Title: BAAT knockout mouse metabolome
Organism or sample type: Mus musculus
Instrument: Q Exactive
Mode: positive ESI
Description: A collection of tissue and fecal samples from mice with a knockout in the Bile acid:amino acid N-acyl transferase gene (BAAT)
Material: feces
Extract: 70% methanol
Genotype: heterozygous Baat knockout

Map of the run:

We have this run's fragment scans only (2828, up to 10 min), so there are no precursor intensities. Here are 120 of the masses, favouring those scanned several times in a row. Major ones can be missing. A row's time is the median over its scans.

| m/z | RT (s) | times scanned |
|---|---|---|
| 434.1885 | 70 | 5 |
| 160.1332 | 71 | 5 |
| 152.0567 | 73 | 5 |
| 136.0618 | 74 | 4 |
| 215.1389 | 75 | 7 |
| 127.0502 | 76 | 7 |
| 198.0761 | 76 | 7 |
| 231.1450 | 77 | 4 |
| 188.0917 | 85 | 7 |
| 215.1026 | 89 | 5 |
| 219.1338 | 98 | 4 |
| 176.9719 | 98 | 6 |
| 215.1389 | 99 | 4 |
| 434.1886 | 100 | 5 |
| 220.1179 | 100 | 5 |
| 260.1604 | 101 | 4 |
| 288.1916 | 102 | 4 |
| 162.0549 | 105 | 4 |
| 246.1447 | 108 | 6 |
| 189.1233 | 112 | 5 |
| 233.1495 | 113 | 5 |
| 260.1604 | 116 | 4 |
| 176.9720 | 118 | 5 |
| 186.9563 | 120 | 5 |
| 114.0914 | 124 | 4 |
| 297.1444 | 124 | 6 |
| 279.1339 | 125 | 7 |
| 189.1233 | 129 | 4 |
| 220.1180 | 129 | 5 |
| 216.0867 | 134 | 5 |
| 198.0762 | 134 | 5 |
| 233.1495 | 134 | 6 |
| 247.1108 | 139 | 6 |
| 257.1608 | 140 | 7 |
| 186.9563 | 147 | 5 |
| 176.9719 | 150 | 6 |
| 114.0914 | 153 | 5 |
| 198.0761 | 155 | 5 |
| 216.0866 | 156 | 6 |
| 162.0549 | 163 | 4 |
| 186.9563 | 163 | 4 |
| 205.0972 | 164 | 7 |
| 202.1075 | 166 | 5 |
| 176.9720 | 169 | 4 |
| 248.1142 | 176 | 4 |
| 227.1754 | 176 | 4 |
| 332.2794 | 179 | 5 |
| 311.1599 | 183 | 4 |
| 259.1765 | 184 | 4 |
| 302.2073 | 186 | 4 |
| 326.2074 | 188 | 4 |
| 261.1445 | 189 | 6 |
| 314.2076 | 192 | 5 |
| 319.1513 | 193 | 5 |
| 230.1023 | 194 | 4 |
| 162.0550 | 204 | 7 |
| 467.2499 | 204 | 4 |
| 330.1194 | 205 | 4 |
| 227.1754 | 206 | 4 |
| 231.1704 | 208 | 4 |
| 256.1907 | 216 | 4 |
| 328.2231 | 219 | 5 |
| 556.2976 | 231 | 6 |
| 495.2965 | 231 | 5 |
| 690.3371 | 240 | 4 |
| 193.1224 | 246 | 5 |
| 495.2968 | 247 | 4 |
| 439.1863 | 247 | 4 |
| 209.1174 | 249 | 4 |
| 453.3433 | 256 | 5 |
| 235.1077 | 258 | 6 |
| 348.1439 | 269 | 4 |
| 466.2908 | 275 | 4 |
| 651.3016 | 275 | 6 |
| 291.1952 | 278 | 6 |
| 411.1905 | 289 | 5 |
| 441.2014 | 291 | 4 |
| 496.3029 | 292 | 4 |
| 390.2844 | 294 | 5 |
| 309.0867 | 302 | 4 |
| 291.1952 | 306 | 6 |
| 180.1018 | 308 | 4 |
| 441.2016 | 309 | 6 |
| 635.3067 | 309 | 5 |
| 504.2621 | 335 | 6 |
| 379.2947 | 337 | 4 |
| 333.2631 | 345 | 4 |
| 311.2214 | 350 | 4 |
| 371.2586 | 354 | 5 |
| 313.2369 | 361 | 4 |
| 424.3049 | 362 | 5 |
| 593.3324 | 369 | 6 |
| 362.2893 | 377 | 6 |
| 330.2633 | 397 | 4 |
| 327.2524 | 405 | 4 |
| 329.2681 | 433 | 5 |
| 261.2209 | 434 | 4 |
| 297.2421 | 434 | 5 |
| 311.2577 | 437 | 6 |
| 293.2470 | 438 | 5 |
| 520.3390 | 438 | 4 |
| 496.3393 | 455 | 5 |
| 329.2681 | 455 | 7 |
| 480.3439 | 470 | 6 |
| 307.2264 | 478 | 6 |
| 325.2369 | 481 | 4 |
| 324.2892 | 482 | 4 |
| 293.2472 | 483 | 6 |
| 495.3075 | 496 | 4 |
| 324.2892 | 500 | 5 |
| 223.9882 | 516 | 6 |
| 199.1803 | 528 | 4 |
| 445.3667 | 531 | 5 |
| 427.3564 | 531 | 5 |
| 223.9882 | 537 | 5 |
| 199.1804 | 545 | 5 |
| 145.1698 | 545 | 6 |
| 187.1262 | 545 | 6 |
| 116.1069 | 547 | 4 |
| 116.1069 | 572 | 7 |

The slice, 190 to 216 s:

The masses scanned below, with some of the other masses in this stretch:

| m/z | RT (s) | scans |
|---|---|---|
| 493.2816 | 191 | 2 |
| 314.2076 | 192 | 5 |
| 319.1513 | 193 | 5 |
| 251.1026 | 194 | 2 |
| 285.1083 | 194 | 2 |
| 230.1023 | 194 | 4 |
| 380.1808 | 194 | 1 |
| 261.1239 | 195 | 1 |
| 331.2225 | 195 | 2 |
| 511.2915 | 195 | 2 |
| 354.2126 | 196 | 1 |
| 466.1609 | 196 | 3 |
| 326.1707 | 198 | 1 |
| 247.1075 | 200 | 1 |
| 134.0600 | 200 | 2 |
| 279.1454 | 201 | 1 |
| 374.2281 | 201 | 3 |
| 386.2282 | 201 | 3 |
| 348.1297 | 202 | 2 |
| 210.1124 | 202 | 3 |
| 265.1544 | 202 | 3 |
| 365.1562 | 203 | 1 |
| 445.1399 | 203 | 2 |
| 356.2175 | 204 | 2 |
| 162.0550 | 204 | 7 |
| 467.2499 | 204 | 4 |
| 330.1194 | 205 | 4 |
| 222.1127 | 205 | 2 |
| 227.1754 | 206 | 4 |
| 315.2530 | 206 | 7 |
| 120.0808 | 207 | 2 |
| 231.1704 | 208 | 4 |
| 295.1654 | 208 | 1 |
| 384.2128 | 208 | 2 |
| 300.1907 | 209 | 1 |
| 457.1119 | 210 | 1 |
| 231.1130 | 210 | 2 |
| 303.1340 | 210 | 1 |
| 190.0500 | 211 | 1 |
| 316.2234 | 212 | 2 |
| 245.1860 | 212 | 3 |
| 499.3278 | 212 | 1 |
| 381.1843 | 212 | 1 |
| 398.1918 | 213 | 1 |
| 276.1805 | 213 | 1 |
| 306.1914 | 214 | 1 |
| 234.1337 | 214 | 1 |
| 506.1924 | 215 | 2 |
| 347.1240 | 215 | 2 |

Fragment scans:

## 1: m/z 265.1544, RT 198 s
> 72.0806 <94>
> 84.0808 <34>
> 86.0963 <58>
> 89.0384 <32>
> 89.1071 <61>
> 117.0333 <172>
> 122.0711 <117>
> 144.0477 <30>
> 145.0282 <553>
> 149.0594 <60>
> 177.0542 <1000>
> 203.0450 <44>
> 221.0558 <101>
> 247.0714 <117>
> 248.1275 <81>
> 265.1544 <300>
Tentative: Feruloylputrescine (C14H20N2O3, [M+H]+), COc1cc(C=CC(=O)NCCCCN)ccc1O, or a close isomer. Class: Phenylpropanoids and polyketides / Cinnamic acids and derivatives.
Peak formulas, by exact mass:
  72.0806 C4H10N+ (loss of C10H11NO3)
  89.0384 C7H5+ (loss of C7H16N2O3)
  89.1071 C4H13N2+ (loss of C10H8O3)
  117.0333 C8H5O+ (loss of C6H16N2O2)
  145.0282 C9H5O2+
  149.0594 C9H9O2+ (loss of C5H12N2O)
  177.0542 C10H9O3+ (loss of C4H12N2)
  248.1275 C14H18NO3+ (loss of NH3)
  265.1544 C14H21N2O3+ precursor

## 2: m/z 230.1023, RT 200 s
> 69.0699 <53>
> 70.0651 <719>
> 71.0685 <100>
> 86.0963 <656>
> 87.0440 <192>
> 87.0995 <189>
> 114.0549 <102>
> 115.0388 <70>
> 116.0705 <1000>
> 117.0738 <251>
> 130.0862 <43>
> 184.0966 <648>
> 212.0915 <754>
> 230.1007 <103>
Ion C10H16NO5+, likely [M+H]+ of C10H15NO5; structure open. Class: Carboxylic acids and derivatives.
Structure candidates for C10H15NO5 [M+H]+, most likely first:
  1-(4-carboxybutanoyl)pyrrolidine-2-carboxylic acid, O=C(O)CCCC(=O)N1CCCC1C(=O)O: 0.16
  CC(CC(=O)O)C(=O)N1CCCC1C(=O)O: 0.16
  1-[(3R)-3-carboxybutanoyl]pyrrolidine-2-carboxylic acid, CC(CC(=O)N1CCCC1C(=O)O)C(=O)O: 0.16
  other: 0.52
Peak formulas, by exact mass:
  69.0699 C5H9+ (loss of C5H7NO5)
  70.0651 C4H8N+ (loss of C6H8O5)
  86.0963 C5H12N+ (loss of C5H4O5)
  87.0440 C4H7O2+ (loss of C6H9NO3)
  114.0549 C5H8NO2+ (loss of C5H8O3)
  115.0388 C5H7O3+ (loss of C5H9NO2)
  116.0705 C5H10NO2+ (loss of C5H6O3)
  130.0862 C6H12NO2+ (loss of C4H4O3)
  184.0966 C9H14NO3+ (loss of CH2O2)
  212.0915 C10H14NO4+ (loss of H2O)
  230.1007 C10H16NO5+ precursor

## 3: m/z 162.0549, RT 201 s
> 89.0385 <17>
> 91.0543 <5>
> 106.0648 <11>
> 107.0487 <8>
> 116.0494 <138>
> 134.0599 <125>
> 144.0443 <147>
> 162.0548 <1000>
Composition C9H8NO2+; not identified further. Class: Quinolines and derivatives.
Peak formulas, by exact mass:
  89.0385 C7H5+ (loss of C2H3NO2)
  106.0648 C7H8N+ (loss of C2O2)
  107.0487 C7H7O+ (loss of C2HNO)
  116.0494 C8H6N+ (loss of CH2O2)
  134.0599 C8H8NO+ (loss of CO)
  144.0443 C9H6NO+ (loss of H2O)
  162.0548 C9H8NO2+ precursor

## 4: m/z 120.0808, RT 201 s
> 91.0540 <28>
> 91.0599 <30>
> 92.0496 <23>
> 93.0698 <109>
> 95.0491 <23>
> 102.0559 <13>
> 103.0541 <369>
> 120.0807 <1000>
Composition C8H10N+; not identified further.
Peak formulas, by exact mass:
  91.0540 C7H7+ (loss of CH3N)
  92.0496 C6H6N+ (loss of C2H4)
  93.0698 C7H9+ (loss of HCN)
  103.0541 C8H7+ (loss of NH3)
  120.0807 C8H10N+ precursor

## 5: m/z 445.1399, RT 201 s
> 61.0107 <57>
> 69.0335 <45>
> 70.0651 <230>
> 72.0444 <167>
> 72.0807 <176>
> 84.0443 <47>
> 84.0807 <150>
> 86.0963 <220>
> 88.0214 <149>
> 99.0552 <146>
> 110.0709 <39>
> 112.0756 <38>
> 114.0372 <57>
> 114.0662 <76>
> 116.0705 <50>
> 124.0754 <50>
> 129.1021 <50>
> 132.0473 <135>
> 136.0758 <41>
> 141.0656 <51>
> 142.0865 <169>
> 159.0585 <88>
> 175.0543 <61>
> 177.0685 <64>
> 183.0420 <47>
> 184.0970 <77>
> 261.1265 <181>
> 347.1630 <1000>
Ion C15H30N2O9PS+, likely [M+H]+ of C15H29N2O9PS; structure open. Class: Carboxylic acids and derivatives.
Peak formulas, by exact mass:
  61.0107 C2H5S+
  69.0335 C4H5O+
  70.0651 C4H8N+
  72.0444 C3H6NO+
  72.0807 C4H10N+
  84.0443 C4H6NO+
  84.0807 C5H10N+
  86.0963 C5H12N+
  88.0214 C3H6NS+
  99.0552 C4H7N2O+
  114.0372 C5H8NS+
  116.0705 C5H10NO2+
  124.0754 C7H10NO+
  129.1021 C6H13N2O+
  132.0473 C5H10NOS+
  136.0758 C8H10NO+
  141.0656 C6H9N2O2+
  142.0865 C7H12NO2+
  159.0585 C6H11N2OS+
  177.0685 C6H13N2O2S+
  183.0420 C5H12O5P+
  184.0970 C9H14NO3+
  261.1265 C11H21N2O3S+ (loss of C4H9O6P)
  347.1630 C15H27N2O5S+ (loss of H3PO4)

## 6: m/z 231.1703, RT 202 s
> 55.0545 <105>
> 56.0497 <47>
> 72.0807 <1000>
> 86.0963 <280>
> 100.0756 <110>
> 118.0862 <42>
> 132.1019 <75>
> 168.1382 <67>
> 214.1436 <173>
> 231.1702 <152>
Ion C11H23N2O3+, likely [M+H]+ of C11H22N2O3; structure open. Class: Carboxylic acids and derivatives.
Structure candidates for C11H22N2O3 [M+H]+, most likely first:
  Valylleucine, CC(C)CC(NC(=O)C(N)C(C)C)C(=O)O: 0.15
  ValylIsoleucine, CCC(C)C(NC(=O)C(N)C(C)C)C(=O)O: 0.09
  other: 0.76
Peak formulas, by exact mass:
  55.0545 C4H7+ (loss of C7H16N2O3)
  56.0497 C3H6N+ (loss of C8H17NO3)
  72.0807 C4H10N+ (loss of C7H13NO3)
  86.0963 C5H12N+ (loss of C6H11NO3)
  100.0756 C5H10NO+ (loss of C6H13NO2)
  118.0862 C5H12NO2+ (loss of C6H11NO)
  132.1019 C6H14NO2+ (loss of C5H9NO)
  168.1382 C10H18NO+ (loss of CH5NO2)
  214.1436 C11H20NO3+ (loss of NH3)
  231.1702 C11H23N2O3+ precursor

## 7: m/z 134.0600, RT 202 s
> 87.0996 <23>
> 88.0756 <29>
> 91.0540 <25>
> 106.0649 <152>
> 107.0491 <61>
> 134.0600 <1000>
Ion C8H8NO+, likely [M+H]+ of C8H7NO; structure open.
Structure candidates, most likely first:
  3-phenylaziridin-2-one, O=C1NC1c1ccccc1 as [M+H]+: 0.05
  N-Methylanthranilic Acid, CNc1ccccc1C(=O)O as [M+H-H2O]+: 0.03
  2,7a-dihydroisoindol-1-one, O=C1NC=C2C=CC=CC12 as [M+H]+: 0.03
  other: 0.89
Peak formulas, by exact mass:
  91.0540 C7H7+ (loss of HNCO)
  106.0649 C7H8N+ (loss of CO)
  107.0491 C7H7O+ (loss of HCN)
  134.0600 C8H8NO+ precursor

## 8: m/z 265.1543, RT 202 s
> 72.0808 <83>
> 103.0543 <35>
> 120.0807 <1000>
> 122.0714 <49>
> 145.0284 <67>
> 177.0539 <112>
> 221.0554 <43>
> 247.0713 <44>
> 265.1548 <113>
Composition C14H21N2O3+; not identified further. Class: Carboxylic acids and derivatives.
Peak formulas, by exact mass:
  72.0808 C4H10N+ (loss of C10H11NO3)
  120.0807 C8H10N+ (loss of C6H11NO3)
  145.0284 C9H5O2+
  177.0539 C10H9O3+ (loss of C4H12N2)
  265.1548 C14H21N2O3+ precursor

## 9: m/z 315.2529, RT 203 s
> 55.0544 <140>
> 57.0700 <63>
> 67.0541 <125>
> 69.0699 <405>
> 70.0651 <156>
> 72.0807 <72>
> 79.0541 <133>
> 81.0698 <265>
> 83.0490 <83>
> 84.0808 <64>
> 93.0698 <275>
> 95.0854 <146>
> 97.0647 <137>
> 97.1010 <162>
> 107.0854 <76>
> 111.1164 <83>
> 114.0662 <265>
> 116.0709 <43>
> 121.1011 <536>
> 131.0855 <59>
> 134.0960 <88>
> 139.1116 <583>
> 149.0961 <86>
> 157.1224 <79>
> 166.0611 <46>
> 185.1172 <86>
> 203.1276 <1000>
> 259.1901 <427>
[M+H]+ of Dibutyl sebacate (C18H34O4); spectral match. CCCCOC(=O)CCCCCCCCC(=O)OCCCC. Belongs to Lipids and lipid-like molecules / Fatty Acyls.
Peak formulas, by exact mass:
  55.0544 C4H7+
  57.0700 C4H9+
  67.0541 C5H7+
  69.0699 C5H9+
  79.0541 C6H7+
  81.0698 C6H9+
  83.0490 C5H7O+
  93.0698 C7H9+
  95.0854 C7H11+
  97.0647 C6H9O+
  97.1010 C7H13+
  107.0854 C8H11+
  111.1164 C8H15+
  121.1011 C9H13+
  131.0855 C10H11+
  139.1116 C9H15O+ (loss of C9H20O3)
  149.0961 C10H13O+
  157.1224 C9H17O2+ (loss of C9H18O2)
  185.1172 C10H17O3+ (loss of C8H18O)
  203.1276 C10H19O4+ (loss of C8H16)
  259.1901 C14H27O4+ (loss of C4H8)

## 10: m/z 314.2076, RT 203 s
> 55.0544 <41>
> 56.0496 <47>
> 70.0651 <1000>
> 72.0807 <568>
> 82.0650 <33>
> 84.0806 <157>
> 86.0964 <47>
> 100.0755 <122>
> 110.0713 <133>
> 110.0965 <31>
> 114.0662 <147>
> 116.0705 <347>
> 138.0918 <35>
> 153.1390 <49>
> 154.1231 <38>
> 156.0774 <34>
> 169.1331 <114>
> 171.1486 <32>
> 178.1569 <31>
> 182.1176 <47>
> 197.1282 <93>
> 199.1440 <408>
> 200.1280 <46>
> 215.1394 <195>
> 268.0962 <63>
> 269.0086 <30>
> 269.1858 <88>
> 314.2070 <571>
Ion C15H28N3O4+, likely [M+H]+ of C15H27N3O4; structure open.
Structure candidates for C15H27N3O4 [M+H]+, most likely first:
  CC(C)C(NC(=O)CCCCN)C(=O)N1CCCC1C(=O)O (in silico): 0.17
  Val-Val-Pro, CC(C)C(N)C(=O)NC(C(=O)N1CCCC1C(=O)O)C(C)C: 0.04
  Pro-Val-Val, CC(C)C(NC(=O)C(NC(=O)C1CCCN1)C(C)C)C(=O)O: 0.03
  other: 0.76
Peak formulas, by exact mass:
  55.0544 C4H7+
  56.0496 C3H6N+
  70.0651 C4H8N+
  72.0807 C4H10N+
  84.0806 C5H10N+
  86.0964 C5H12N+
  100.0755 C5H10NO+
  110.0713 C5H8N3+
  114.0662 C4H8N3O+
  116.0705 C5H10NO2+ (loss of C10H18N2O2)
  153.1390 C9H17N2+ (loss of C6H11NO4)
  169.1331 C9H17N2O+ (loss of C6H11NO3)
  182.1176 C10H16NO2+ (loss of C5H12N2O2)
  197.1282 C10H17N2O2+ (loss of C5H11NO2)
  199.1440 C10H19N2O2+ (loss of C5H9NO2)
  200.1280 C10H18NO3+ (loss of C5H10N2O)
  215.1394 C10H19N2O3+ (loss of C5H9NO)
  269.1858 C14H25N2O3+ (loss of CH3NO)
  314.2070 C15H28N3O4+ precursor

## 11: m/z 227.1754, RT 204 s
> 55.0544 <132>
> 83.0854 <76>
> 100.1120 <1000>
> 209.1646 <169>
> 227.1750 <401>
Composition C12H23N2O2+; not identified further.
Peak formulas, by exact mass:
  55.0544 C4H7+ (loss of C8H16N2O2)
  83.0854 C6H11+ (loss of C6H12N2O2)
  100.1120 C6H14N+ (loss of C6H9NO2)
  209.1646 C12H21N2O+ (loss of H2O)
  227.1750 C12H23N2O2+ precursor

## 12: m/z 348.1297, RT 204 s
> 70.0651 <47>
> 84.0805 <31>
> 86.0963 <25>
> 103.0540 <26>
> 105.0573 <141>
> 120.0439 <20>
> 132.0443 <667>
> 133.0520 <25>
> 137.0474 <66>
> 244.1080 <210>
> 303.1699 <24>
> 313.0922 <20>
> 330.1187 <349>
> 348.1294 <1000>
Composition C15H18N5O5+; not identified further. Another ion of the same compound would help confirm this.
Peak formulas, by exact mass:
  70.0651 C4H8N+
  84.0805 C5H10N+
  105.0573 C7H7N+•
  132.0443 C8H6NO+
  244.1080 C13H14N3O2+ (loss of C2H4N2O3)
  330.1187 C15H16N5O4+ (loss of H2O)
  348.1294 C15H18N5O5+ precursor

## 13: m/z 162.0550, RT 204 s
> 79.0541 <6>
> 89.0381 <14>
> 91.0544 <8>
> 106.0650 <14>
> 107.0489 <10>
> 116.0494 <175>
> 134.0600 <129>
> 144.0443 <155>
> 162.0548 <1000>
Composition C9H8NO2+; not identified further. Class: Quinolines and derivatives.
Peak formulas, by exact mass:
  89.0381 C7H5+ (loss of C2H3NO2)
  91.0544 C7H7+ (loss of C2HNO2)
  106.0650 C7H8N+ (loss of C2O2)
  107.0489 C7H7O+ (loss of C2HNO)
  116.0494 C8H6N+ (loss of CH2O2)
  134.0600 C8H8NO+ (loss of CO)
  144.0443 C9H6NO+ (loss of H2O)
  162.0548 C9H8NO2+ precursor

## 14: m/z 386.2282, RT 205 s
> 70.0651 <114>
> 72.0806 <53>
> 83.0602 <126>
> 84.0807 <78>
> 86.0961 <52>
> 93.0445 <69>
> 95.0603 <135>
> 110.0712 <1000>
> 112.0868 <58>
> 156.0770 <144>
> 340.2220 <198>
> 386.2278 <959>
Tentative composition C18H32N3O6+. Class: Carboxylic acids and derivatives.
Peak formulas, by exact mass:
  70.0651 C4H8N+
  72.0806 C4H10N+
  83.0602 C4H7N2+
  84.0807 C5H10N+
  86.0961 C5H12N+
  93.0445 C5H5N2+
  95.0603 C5H7N2+
  110.0712 C5H8N3+
  112.0868 C5H10N3+
  156.0770 C6H10N3O2+
  340.2220 C17H30N3O4+ (loss of CH2O2)
  386.2278 C18H32N3O6+ precursor

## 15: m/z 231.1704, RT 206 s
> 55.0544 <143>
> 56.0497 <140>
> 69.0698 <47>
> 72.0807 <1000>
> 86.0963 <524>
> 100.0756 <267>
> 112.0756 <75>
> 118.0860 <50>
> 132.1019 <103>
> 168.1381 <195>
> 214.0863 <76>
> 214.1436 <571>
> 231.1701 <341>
Ion C11H23N2O3+, likely [M+H]+ of C11H22N2O3; structure open. Class: Carboxylic acids and derivatives.
Structure candidates for C11H22N2O3 [M+H]+, most likely first:
  Valylleucine, CC(C)CC(NC(=O)C(N)C(C)C)C(=O)O: 0.15
  ValylIsoleucine, CCC(C)C(NC(=O)C(N)C(C)C)C(=O)O: 0.09
  other: 0.76
Peak formulas, by exact mass:
  55.0544 C4H7+ (loss of C7H16N2O3)
  56.0497 C3H6N+ (loss of C8H17NO3)
  69.0698 C5H9+ (loss of C6H14N2O3)
  72.0807 C4H10N+ (loss of C7H13NO3)
  86.0963 C5H12N+ (loss of C6H11NO3)
  100.0756 C5H10NO+ (loss of C6H13NO2)
  112.0756 C6H10NO+ (loss of C5H13NO2)
  118.0860 C5H12NO2+ (loss of C6H11NO)
  132.1019 C6H14NO2+ (loss of C5H9NO)
  168.1381 C10H18NO+ (loss of CH5NO2)
  214.1436 C11H20NO3+ (loss of NH3)
  231.1701 C11H23N2O3+ precursor

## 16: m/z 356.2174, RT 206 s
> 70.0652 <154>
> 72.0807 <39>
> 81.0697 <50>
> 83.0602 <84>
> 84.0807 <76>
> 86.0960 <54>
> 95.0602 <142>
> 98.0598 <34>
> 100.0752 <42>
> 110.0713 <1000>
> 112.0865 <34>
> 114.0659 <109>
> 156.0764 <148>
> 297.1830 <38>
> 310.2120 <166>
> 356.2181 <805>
Ion C17H30N3O5+, likely [M+H]+ of C17H29N3O5; structure open. Class: Carboxylic acids and derivatives.
Peak formulas, by exact mass:
  70.0652 C4H8N+
  81.0697 C6H9+
  83.0602 C4H7N2+
  84.0807 C5H10N+
  86.0960 C5H12N+
  95.0602 C5H7N2+
  100.0752 C5H10NO+
  110.0713 C5H8N3+
  114.0659 C4H8N3O+
  156.0764 C6H10N3O2+
  310.2120 C16H28N3O3+ (loss of CH2O2)
  356.2181 C17H30N3O5+ precursor

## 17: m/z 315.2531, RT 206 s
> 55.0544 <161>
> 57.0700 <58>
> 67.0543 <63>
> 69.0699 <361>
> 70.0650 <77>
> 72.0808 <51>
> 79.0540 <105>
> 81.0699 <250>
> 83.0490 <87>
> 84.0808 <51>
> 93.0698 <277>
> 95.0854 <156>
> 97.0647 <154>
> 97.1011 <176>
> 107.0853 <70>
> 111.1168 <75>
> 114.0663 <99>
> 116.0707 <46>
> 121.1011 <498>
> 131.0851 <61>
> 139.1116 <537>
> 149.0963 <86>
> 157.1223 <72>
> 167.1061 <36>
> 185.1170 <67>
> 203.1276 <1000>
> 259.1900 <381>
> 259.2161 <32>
[M+H]+ of Dibutyl sebacate (C18H34O4); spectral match. CCCCOC(=O)CCCCCCCCC(=O)OCCCC Isomers are not excluded. Class: Fatty Acyls.
Peak formulas, by exact mass:
  55.0544 C4H7+
  57.0700 C4H9+
  67.0543 C5H7+
  69.0699 C5H9+
  79.0540 C6H7+
  81.0699 C6H9+
  83.0490 C5H7O+
  93.0698 C7H9+
  95.0854 C7H11+
  97.0647 C6H9O+
  97.1011 C7H13+
  107.0853 C8H11+
  111.1168 C8H15+
  121.1011 C9H13+
  131.0851 C10H11+
  139.1116 C9H15O+ (loss of C9H20O3)
  149.0963 C10H13O+
  157.1223 C9H17O2+ (loss of C9H18O2)
  167.1061 C10H15O2+
  185.1170 C10H17O3+ (loss of C8H18O)
  203.1276 C10H19O4+ (loss of C8H16)
  259.1900 C14H27O4+ (loss of C4H8)

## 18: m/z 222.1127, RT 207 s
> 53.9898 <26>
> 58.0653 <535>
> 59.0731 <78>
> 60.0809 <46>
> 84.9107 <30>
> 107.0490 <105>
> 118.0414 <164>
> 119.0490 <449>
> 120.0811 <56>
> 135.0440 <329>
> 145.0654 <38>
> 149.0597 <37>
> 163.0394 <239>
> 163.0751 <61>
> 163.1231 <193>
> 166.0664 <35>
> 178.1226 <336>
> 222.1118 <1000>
Composition C12H16NO3+; not identified further.
Peak formulas, by exact mass:
  58.0653 C3H8N+ (loss of C9H8O3)
  60.0809 C3H10N+ (loss of C9H6O3)
  107.0490 C7H7O+ (loss of C5H9NO2)
  118.0414 C8H6O+•
  119.0490 C8H7O+ (loss of C4H9NO2)
  120.0811 C8H10N+ (loss of C4H6O3)
  135.0440 C8H7O2+ (loss of C4H9NO)
  145.0654 C10H9O+ (loss of C2H7NO2)
  149.0597 C9H9O2+ (loss of C3H7NO)
  163.0394 C9H7O3+ (loss of C3H9N)
  163.0751 C10H11O2+ (loss of C2H5NO)
  178.1226 C11H16NO+ (loss of CO2)
  222.1118 C12H16NO3+ precursor

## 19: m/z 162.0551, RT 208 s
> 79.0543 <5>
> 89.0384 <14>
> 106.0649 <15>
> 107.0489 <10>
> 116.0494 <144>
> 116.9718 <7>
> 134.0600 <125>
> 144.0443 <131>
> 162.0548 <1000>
Composition C9H8NO2+; not identified further. Class: Quinolines and derivatives. Possibly formed in the source.
Peak formulas, by exact mass:
  89.0384 C7H5+ (loss of C2H3NO2)
  106.0649 C7H8N+ (loss of C2O2)
  107.0489 C7H7O+ (loss of C2HNO)
  116.0494 C8H6N+ (loss of CH2O2)
  134.0600 C8H8NO+ (loss of CO)
  144.0443 C9H6NO+ (loss of H2O)
  162.0548 C9H8NO2+ precursor

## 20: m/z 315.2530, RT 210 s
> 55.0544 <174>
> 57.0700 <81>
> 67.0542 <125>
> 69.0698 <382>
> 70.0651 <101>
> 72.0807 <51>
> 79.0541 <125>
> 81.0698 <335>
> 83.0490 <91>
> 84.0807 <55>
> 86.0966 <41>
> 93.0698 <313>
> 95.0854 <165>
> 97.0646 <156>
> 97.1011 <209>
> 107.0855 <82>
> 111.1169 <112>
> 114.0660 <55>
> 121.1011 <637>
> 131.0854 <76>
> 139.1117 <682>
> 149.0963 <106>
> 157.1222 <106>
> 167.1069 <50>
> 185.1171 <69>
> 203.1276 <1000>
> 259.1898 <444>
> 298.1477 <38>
Dibutyl sebacate, C18H34O4, [M+H]+, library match (level 2). SMILES C(C)CCOC(=O)CCCCCCCCC(=O)OCCCC. Class: Lipids and lipid-like molecules > Fatty Acyls.
Peak formulas, by exact mass:
  55.0544 C4H7+
  57.0700 C4H9+
  67.0542 C5H7+
  69.0698 C5H9+
  79.0541 C6H7+
  81.0698 C6H9+
  83.0490 C5H7O+
  93.0698 C7H9+
  95.0854 C7H11+
  97.0646 C6H9O+
  97.1011 C7H13+
  107.0855 C8H11+
  111.1169 C8H15+
  121.1011 C9H13+
  131.0854 C10H11+
  139.1117 C9H15O+ (loss of C9H20O3)
  149.0963 C10H13O+
  157.1222 C9H17O2+ (loss of C9H18O2)
  167.1069 C10H15O2+
  185.1171 C10H17O3+ (loss of C8H18O)
  203.1276 C10H19O4+ (loss of C8H16)
  259.1898 C14H27O4+ (loss of C4H8)

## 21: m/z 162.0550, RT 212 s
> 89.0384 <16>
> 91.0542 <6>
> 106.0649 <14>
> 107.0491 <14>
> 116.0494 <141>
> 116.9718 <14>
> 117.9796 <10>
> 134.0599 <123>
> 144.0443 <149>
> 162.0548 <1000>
Composition C9H8NO2+; not identified further. Class: Quinolines and derivatives. Possibly formed in the source.
Peak formulas, by exact mass:
  89.0384 C7H5+ (loss of C2H3NO2)
  91.0542 C7H7+ (loss of C2HNO2)
  106.0649 C7H8N+ (loss of C2O2)
  107.0491 C7H7O+ (loss of C2HNO)
  116.0494 C8H6N+ (loss of CH2O2)
  134.0599 C8H8NO+ (loss of CO)
  144.0443 C9H6NO+ (loss of H2O)
  162.0548 C9H8NO2+ precursor

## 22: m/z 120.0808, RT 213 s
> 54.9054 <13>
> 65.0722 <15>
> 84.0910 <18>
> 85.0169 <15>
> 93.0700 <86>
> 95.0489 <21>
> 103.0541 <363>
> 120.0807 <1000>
Composition C8H10N+; not identified further. Possibly formed in the source.
Peak formulas, by exact mass:
  93.0700 C7H9+ (loss of HCN)
  103.0541 C8H7+ (loss of NH3)
  120.0807 C8H10N+ precursor

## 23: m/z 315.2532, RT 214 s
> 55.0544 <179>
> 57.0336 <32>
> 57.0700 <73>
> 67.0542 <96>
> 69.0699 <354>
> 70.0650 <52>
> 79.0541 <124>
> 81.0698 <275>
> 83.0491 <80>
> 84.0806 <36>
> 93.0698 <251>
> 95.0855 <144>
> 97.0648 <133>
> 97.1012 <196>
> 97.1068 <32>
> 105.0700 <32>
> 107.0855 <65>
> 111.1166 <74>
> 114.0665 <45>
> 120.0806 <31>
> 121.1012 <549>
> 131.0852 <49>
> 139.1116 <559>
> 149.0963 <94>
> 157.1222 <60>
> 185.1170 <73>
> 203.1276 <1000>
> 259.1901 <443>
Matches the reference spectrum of Dibutyl sebacate. Formula C18H34O4, ion [M+H]+, structure CCCCOC(=O)CCCCCCCCC(=O)OCCCC. A positional isomer or stereoisomer could give the same spectrum. Class: Lipids and lipid-like molecules > Fatty Acyls.
Peak formulas, by exact mass:
  55.0544 C4H7+
  57.0336 C3H5O+
  57.0700 C4H9+
  67.0542 C5H7+
  69.0699 C5H9+
  79.0541 C6H7+
  81.0698 C6H9+
  83.0491 C5H7O+
  93.0698 C7H9+
  95.0855 C7H11+
  97.0648 C6H9O+
  97.1012 C7H13+
  105.0700 C8H9+
  107.0855 C8H11+
  111.1166 C8H15+
  121.1012 C9H13+
  131.0852 C10H11+
  139.1116 C9H15O+ (loss of C9H20O3)
  149.0963 C10H13O+
  157.1222 C9H17O2+ (loss of C9H18O2)
  185.1170 C10H17O3+ (loss of C8H18O)
  203.1276 C10H19O4+ (loss of C8H16)
  259.1901 C14H27O4+ (loss of C4H8)

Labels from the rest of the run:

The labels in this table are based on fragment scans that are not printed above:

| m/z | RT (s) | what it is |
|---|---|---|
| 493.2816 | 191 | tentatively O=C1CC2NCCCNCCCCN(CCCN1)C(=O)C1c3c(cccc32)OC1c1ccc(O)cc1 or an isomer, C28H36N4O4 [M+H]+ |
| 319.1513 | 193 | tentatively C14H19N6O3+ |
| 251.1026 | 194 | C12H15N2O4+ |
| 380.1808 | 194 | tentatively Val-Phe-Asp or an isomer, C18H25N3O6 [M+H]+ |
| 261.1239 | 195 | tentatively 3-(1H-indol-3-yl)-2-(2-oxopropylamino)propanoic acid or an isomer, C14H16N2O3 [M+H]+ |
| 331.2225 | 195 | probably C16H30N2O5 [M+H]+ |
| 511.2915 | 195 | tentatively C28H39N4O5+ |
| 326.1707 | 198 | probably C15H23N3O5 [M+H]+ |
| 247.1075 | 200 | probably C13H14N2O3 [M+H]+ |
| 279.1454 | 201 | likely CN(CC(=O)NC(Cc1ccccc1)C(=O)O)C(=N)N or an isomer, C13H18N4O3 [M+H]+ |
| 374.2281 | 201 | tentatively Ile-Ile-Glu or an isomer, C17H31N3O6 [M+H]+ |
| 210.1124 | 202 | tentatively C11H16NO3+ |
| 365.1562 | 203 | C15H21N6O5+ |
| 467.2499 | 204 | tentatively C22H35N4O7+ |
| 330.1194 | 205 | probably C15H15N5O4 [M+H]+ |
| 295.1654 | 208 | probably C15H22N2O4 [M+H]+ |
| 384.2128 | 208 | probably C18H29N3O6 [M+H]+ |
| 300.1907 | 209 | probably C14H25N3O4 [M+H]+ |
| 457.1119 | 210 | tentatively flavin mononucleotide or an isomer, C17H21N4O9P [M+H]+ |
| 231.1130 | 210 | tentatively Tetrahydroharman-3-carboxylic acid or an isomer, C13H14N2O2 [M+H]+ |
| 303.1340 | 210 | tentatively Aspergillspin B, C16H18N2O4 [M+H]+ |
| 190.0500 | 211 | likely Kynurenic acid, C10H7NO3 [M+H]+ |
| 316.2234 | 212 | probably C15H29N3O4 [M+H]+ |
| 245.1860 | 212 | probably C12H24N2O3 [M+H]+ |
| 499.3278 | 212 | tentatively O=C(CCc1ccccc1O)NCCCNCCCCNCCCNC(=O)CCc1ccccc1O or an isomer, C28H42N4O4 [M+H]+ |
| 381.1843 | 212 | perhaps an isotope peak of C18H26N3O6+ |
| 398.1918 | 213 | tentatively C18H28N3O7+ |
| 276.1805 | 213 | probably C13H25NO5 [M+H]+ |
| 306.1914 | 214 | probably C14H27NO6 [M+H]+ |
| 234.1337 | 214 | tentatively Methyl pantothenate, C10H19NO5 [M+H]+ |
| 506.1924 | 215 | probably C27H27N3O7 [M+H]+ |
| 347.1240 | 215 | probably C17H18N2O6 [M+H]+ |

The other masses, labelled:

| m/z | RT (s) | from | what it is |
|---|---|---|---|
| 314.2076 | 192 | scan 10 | probably C15H27N3O4 [M+H]+ |
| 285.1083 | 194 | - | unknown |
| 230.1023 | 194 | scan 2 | probably C10H15NO5 [M+H]+ |
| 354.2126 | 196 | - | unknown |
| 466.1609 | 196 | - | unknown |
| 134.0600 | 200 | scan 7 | probably C8H7NO [M+H]+ |
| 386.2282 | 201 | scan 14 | tentatively C18H32N3O6+ |
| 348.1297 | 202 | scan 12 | probably C15H18N5O5+ |
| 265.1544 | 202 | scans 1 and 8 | tentatively Feruloylputrescine or an isomer, C14H20N2O3 [M+H]+ |
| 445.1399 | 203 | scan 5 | probably C15H29N2O9PS [M+H]+ |
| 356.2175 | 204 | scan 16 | probably C17H29N3O5 [M+H]+ |
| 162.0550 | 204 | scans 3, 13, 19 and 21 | C9H8NO2+ |
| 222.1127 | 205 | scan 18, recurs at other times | C12H16NO3+ (perhaps background, or a peak's tail) |
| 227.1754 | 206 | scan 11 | C12H23N2O2+ |
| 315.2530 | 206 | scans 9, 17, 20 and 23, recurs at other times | putatively Dibutyl sebacate, C18H34O4 [M+H]+, usually a lab contaminant (perhaps background, or a peak's tail) |
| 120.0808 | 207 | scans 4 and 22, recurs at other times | C8H10N+ (perhaps background, or a peak's tail) |
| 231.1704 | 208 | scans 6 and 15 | probably C11H22N2O3 [M+H]+ |